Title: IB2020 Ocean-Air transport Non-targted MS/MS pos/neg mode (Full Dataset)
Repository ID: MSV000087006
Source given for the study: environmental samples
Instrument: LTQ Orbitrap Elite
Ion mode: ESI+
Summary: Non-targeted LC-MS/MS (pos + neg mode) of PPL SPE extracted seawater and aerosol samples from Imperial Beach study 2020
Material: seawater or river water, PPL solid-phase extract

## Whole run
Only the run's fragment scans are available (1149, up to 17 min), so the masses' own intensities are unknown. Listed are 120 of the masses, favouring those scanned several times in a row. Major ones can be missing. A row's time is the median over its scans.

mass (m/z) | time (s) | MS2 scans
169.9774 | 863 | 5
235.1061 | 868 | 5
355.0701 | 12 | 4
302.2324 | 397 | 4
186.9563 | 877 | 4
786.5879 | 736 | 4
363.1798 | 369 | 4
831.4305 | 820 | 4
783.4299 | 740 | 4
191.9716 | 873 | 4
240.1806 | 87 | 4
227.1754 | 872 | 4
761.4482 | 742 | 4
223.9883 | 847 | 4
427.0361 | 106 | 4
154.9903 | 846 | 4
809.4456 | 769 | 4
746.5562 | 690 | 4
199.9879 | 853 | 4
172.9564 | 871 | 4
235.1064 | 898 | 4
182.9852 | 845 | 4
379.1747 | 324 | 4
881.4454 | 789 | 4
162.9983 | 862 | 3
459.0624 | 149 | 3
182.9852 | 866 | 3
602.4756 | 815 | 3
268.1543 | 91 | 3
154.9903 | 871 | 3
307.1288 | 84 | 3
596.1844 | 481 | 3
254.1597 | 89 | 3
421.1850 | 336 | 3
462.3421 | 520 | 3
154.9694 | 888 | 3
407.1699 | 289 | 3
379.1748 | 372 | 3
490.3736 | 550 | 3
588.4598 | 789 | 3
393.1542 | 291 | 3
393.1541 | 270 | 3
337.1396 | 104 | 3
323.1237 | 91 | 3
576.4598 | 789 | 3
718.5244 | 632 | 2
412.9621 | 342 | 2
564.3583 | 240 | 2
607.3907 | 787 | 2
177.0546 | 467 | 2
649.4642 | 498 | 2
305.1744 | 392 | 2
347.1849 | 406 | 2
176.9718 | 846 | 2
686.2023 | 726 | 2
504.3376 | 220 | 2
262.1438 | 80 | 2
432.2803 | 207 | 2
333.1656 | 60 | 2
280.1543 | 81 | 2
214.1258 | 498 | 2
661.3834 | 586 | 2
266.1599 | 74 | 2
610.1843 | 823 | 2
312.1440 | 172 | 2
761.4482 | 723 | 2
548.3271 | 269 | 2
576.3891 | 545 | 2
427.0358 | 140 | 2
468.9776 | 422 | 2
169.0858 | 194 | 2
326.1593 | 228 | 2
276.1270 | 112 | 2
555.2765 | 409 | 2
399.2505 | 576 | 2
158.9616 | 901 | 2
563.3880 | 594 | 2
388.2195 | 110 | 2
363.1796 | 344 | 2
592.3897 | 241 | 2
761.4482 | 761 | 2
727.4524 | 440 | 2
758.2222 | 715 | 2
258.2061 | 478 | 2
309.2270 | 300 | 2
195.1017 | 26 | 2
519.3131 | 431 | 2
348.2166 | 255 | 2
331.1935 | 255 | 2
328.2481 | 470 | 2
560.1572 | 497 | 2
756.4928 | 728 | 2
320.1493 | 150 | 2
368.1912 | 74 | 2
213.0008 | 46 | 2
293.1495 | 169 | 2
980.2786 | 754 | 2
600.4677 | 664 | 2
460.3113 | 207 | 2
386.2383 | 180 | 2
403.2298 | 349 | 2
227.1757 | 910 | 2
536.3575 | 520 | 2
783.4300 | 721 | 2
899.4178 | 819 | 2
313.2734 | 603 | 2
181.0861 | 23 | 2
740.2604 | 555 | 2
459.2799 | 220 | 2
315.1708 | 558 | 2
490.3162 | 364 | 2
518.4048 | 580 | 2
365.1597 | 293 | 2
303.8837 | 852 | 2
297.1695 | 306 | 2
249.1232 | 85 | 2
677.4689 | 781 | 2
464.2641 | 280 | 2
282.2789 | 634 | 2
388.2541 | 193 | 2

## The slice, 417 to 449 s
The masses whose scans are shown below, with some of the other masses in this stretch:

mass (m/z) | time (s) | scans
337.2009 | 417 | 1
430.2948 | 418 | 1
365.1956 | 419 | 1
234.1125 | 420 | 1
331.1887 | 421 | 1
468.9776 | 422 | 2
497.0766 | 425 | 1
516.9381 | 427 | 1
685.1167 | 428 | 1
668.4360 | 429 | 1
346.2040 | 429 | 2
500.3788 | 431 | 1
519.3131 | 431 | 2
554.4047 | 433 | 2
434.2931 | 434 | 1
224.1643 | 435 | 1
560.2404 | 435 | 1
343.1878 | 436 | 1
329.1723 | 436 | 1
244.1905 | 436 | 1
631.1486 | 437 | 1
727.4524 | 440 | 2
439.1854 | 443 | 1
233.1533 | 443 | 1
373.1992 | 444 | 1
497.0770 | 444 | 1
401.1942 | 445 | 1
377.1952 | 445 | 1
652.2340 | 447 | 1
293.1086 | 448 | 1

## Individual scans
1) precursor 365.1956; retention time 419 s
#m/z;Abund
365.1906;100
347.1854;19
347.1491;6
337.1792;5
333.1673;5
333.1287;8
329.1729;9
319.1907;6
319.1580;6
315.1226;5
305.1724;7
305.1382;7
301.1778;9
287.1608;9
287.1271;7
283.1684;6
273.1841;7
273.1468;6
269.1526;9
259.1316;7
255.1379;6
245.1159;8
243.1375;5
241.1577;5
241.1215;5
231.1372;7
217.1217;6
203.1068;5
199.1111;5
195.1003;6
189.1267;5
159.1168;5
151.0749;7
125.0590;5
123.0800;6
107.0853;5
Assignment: Neutral losses: CH4O to 333.1673, 2 H2O to 329.1729, C2H4O2 to 305.1724, CH2O2 + H2O to 301.1778. Fragments with one fitting formula: 151.0749 C9H11O2+, 125.0590 C7H9O2+, 123.0800 C8H11O+, 107.0853 C8H11+.

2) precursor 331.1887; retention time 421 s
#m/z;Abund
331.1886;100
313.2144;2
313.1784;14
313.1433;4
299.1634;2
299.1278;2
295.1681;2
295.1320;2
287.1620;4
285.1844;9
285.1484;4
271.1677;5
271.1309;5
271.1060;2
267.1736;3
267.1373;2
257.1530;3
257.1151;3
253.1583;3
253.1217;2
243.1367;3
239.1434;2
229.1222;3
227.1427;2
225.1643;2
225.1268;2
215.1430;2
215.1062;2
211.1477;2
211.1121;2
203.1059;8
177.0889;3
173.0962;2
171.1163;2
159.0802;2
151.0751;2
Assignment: Neutral losses: C2H4O2 to 271.1677. Fragments with one fitting formula: 171.1163 C13H15+, 151.0751 C9H11O2+.

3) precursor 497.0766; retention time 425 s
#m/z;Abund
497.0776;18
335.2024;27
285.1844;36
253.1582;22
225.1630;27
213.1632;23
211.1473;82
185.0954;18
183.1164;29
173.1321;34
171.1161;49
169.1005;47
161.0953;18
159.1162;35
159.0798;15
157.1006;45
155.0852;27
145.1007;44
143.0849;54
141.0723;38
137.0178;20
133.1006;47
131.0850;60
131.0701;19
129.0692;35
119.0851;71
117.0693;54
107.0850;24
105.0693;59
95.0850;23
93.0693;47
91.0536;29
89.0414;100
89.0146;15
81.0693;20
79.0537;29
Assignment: Fragments with one fitting formula: 173.1321 C13H17+, 171.1161 C13H15+, 169.1005 C13H13+, 159.1162 C12H15+, 157.1006 C12H13+, 155.0852 C12H11+, 145.1007 C11H13+, 143.0849 C11H11+, 133.1006 C10H13+, 131.0850 C10H11+, 131.0701 C6H11O3+, 129.0692 C10H9+, 119.0851 C9H11+, 117.0693 C9H9+, 107.0850 C8H11+, 105.0693 C8H9+, 95.0850 C7H11+, 93.0693 C7H9+, 91.0536 C7H7+, 81.0693 C6H9+, 79.0537 C6H7+. Possible markers: 91.0536 (benzyl or tropylium).

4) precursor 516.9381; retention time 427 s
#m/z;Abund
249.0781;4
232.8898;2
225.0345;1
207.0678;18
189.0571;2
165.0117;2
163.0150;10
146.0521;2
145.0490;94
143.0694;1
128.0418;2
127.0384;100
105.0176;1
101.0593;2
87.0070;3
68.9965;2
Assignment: Fragments with one fitting formula: 145.0490 C6H9O4+, 127.0384 C6H7O3+.

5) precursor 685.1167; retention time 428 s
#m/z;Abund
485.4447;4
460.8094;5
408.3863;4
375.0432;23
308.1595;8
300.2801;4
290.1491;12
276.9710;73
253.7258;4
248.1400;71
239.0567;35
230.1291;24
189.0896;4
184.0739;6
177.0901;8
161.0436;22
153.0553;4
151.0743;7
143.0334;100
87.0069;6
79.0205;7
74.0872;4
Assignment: Fragments with one fitting formula: 161.0436 C6H9O5+, 143.0334 C6H7O4+, 87.0069 C3H3O3+.

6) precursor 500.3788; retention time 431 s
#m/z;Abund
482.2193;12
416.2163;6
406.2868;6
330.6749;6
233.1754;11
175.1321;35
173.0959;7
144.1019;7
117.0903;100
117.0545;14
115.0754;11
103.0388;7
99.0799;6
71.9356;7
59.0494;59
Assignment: Likely PPG (8), CC(O)COC(C)COC(C)COC(C)COC(C)COC(C)COC(C)COC(C)CO (C24H50O9, [M+NH4]+).
Peak formulas, by exact mass: 175.1321: C9H19O3+; 173.0959: C12H13O+; 117.0903: C6H13O2+; 117.0545: C5H9O3+; 115.0754: C6H11O2+; 103.0388: C4H7O3+; 99.0799: C6H11O+; 59.0494: C3H7O+
Structure candidates for C24H50O9 [M+NH4]+, most likely first: PPG (8), CC(O)COC(C)COC(C)COC(C)COC(C)COC(C)COC(C)COC(C)CO (0.85); something else (0.15)

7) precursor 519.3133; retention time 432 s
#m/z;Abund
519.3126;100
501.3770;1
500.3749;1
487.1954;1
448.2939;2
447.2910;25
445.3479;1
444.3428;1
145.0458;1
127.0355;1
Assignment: Tentatively CCCCCCCOCCOCCOCCOCCOCCOCCOCCOCCC(=O)O (C24H48O10, [M+Na]+).
Peak formulas, by exact mass: 519.3126: C24H48NaO10+ (precursor); 447.2910: C21H44NaO8+ (loss of C3H4O2)
Structure candidates for C24H48O10 [M+Na]+, most likely first: CCCCCCCOCCOCCOCCOCCOCCOCCOCCOCCC(=O)O (0.67); CC(O)COC(C)COC(C)COC(C)COC(C)COC(C)COC(C)COCCC(=O)O (0.05); something else (0.28)

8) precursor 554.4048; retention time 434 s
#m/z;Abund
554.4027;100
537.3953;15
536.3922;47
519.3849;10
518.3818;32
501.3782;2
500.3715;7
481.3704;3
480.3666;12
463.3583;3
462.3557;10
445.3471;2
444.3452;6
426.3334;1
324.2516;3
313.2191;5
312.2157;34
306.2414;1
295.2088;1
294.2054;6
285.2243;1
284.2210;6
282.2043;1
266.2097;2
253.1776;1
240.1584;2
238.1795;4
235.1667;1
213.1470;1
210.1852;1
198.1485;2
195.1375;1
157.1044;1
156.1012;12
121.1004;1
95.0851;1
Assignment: C31H56NO7+; most likely C31H55NO7 as [M+H]+. No structure assigned.
Peak formulas, by exact mass: 554.4027: C31H56NO7+ (precursor); 536.3922: C31H54NO6+ (loss of H2O); 518.3818: C31H52NO5+ (loss of 2 H2O); 500.3715: C31H50NO4+ (loss of 3 H2O); 480.3666: C28H50NO5+ (loss of C3H6O2); 462.3557: C28H48NO4+ (loss of C3H8O3); 444.3452: C28H46NO3+; 324.2516: C19H34NO3+; 312.2157: C17H30NO4+; 294.2054: C17H28NO3+; 284.2210: C16H30NO3+; 266.2097: C16H28NO2+; 240.1584: C13H22NO3+; 238.1795: C14H24NO2+; 156.1012: C8H14NO2+

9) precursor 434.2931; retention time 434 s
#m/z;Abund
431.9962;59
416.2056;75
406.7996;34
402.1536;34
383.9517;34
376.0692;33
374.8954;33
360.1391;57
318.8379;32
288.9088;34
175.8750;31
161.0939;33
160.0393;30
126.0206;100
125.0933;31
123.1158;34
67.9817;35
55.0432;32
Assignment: Tentative composition C22H44NO5S+. This scan alone may not settle the call.

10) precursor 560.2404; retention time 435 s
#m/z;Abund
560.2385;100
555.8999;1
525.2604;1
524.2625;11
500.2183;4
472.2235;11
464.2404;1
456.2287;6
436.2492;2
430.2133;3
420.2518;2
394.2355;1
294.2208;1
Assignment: Formula candidates: C30H39ClNO7+, score 0.08. Neutral losses: HCl to 524.2625, C2H4O2 to 500.2183.

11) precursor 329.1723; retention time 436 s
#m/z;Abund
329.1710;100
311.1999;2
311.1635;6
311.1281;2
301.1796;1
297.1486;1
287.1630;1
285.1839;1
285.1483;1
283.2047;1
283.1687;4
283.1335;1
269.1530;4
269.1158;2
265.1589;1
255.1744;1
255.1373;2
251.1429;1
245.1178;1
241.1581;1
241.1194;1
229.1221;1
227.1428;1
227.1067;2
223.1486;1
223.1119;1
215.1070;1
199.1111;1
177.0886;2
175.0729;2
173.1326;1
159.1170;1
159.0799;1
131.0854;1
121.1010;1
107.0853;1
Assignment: Fragments with one fitting formula: 131.0854 C10H11+, 121.1010 C9H13+, 107.0853 C8H11+.

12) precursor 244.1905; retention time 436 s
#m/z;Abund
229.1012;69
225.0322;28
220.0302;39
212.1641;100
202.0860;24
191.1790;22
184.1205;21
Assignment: Tentative composition C13H26NO3+.

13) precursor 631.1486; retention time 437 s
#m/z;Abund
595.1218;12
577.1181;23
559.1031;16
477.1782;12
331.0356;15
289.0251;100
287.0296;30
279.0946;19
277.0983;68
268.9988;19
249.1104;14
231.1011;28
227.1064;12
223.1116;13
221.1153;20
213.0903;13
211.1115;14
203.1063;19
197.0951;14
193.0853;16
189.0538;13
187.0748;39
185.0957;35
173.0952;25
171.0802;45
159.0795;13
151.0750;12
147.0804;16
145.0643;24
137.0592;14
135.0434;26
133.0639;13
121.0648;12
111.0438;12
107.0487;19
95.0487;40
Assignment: Formula candidates: C20H32N4O17P+, score 0.32. Fragments with one fitting formula: 159.0795 C11H11O+, 151.0750 C9H11O2+, 137.0592 C8H9O2+, 133.0639 C9H9O+, 121.0648 C8H9O+, 111.0438 C6H7O2+, 107.0487 C7H7O+, 95.0487 C6H7O+.

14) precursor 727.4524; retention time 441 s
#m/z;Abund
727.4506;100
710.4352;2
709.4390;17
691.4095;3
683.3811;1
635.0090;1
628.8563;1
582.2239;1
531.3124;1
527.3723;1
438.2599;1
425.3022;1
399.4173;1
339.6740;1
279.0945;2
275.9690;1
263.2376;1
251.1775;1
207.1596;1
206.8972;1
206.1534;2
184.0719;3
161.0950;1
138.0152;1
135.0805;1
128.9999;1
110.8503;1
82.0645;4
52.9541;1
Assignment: C41H63N2O9+; most likely C41H62N2O9 as [M+H]+. No structure assigned. This scan alone may not settle the call.
Peak formulas, by exact mass: 727.4506: C41H63N2O9+ (precursor); 709.4390: C41H61N2O8+ (loss of H2O); 527.3723: C33H51O5+; 425.3022: C28H41O3+; 399.4173: C26H55O2+; 251.1775: C19H23+; 206.1534: C13H20NO+; 161.0950: C11H13O+; 135.0805: C9H11O+; 82.0645: C5H8N+

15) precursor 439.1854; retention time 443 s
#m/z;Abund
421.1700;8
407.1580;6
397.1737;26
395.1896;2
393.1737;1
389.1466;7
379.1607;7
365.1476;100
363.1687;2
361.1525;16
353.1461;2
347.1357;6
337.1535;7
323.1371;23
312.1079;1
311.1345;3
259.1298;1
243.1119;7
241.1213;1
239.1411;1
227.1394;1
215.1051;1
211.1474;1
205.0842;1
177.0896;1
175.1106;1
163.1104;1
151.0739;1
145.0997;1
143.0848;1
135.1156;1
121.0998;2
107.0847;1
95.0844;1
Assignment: C24H27N2O6+; most likely C24H26N2O6 as [M+H]+. No structure assigned.
Peak formulas, by exact mass: 407.1580: C23H23N2O5+ (loss of CH4O); 397.1737: C22H25N2O5+ (loss of C2H2O); 365.1476: C21H21N2O4+ (loss of C3H6O2); 361.1525: C22H21N2O3+ (loss of C2H6O3); 337.1535: C20H21N2O3+ (loss of C4H6O3); 323.1371: C19H19N2O3+ (loss of C5H8O3); 243.1119: C14H15N2O2+ (loss of C10H12O4)

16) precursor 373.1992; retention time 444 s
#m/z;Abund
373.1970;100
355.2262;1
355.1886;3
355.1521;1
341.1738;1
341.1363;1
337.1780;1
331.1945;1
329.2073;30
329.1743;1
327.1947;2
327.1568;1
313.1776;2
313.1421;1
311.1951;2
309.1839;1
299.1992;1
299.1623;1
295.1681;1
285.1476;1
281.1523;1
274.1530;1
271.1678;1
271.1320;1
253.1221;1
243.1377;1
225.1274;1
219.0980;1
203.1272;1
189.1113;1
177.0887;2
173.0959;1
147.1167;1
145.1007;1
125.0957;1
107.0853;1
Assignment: Neutral losses: H2O to 355.1886, CO2 to 329.2073.

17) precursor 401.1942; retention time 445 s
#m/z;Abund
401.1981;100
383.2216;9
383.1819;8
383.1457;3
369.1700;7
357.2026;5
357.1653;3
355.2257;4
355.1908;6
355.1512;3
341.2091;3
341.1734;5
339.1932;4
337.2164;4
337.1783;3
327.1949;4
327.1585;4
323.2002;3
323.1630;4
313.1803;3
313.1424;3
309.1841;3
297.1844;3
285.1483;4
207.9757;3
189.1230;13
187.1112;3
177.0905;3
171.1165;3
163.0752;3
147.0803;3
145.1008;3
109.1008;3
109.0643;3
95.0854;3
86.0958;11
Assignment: Neutral losses: H2O to 383.1819, CO2 to 357.2026, C2H6O to 355.1512. Fragments with one fitting formula: 171.1165 C13H15+, 145.1008 C11H13+, 109.1008 C8H13+, 109.0643 C7H9O+, 95.0854 C7H11+, 86.0958 C5H12N+. Possible markers: 86.0958 (leucine or isoleucine immonium).

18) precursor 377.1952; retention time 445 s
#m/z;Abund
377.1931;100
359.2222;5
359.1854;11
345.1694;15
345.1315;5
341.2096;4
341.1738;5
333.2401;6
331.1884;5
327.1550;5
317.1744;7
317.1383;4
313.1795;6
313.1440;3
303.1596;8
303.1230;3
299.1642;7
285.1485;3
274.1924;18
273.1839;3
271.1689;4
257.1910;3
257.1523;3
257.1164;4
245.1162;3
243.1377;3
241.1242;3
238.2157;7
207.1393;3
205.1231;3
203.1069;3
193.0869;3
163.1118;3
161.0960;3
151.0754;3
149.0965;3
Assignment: C21H29O6+; most likely C21H28O6 as [M+H]+. No structure assigned.

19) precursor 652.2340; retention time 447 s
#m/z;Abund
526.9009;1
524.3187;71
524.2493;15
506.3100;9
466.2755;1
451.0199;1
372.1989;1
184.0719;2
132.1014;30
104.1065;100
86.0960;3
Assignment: Fragments with one fitting formula: 132.1014 C6H14NO2+, 104.1065 C5H14NO+. Possible markers: 104.1065 (choline).

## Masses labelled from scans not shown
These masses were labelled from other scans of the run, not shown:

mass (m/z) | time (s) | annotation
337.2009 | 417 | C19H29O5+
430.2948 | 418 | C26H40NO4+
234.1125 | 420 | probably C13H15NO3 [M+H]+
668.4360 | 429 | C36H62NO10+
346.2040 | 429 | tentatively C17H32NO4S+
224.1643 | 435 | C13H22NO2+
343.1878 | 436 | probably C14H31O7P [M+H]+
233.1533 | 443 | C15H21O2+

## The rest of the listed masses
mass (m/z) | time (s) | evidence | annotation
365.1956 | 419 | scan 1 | no label
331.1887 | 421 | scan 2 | no label
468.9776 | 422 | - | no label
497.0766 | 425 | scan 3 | no label
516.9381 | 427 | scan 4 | no label
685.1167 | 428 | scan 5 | no label
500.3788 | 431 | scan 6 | likely PPG (8), C24H50O9 [M+NH4]+, usually a lab contaminant
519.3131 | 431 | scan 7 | tentatively CCCCCCCOCCOCCOCCOCCOCCOCCOCCOCCC(=O)O, C24H48O10 [M+Na]+, usually a lab contaminant
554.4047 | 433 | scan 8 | probably C31H55NO7 [M+H]+
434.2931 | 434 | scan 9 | tentatively C22H44NO5S+
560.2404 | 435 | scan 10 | no label
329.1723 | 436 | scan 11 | no label
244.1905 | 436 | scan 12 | tentatively C13H26NO3+
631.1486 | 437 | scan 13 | no label
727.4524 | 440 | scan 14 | probably C41H62N2O9 [M+H]+
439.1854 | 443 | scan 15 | probably C24H26N2O6 [M+H]+
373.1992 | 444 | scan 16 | no label
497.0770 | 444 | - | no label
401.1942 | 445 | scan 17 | no label
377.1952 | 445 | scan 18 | probably C21H28O6 [M+H]+
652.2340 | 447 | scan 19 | no label
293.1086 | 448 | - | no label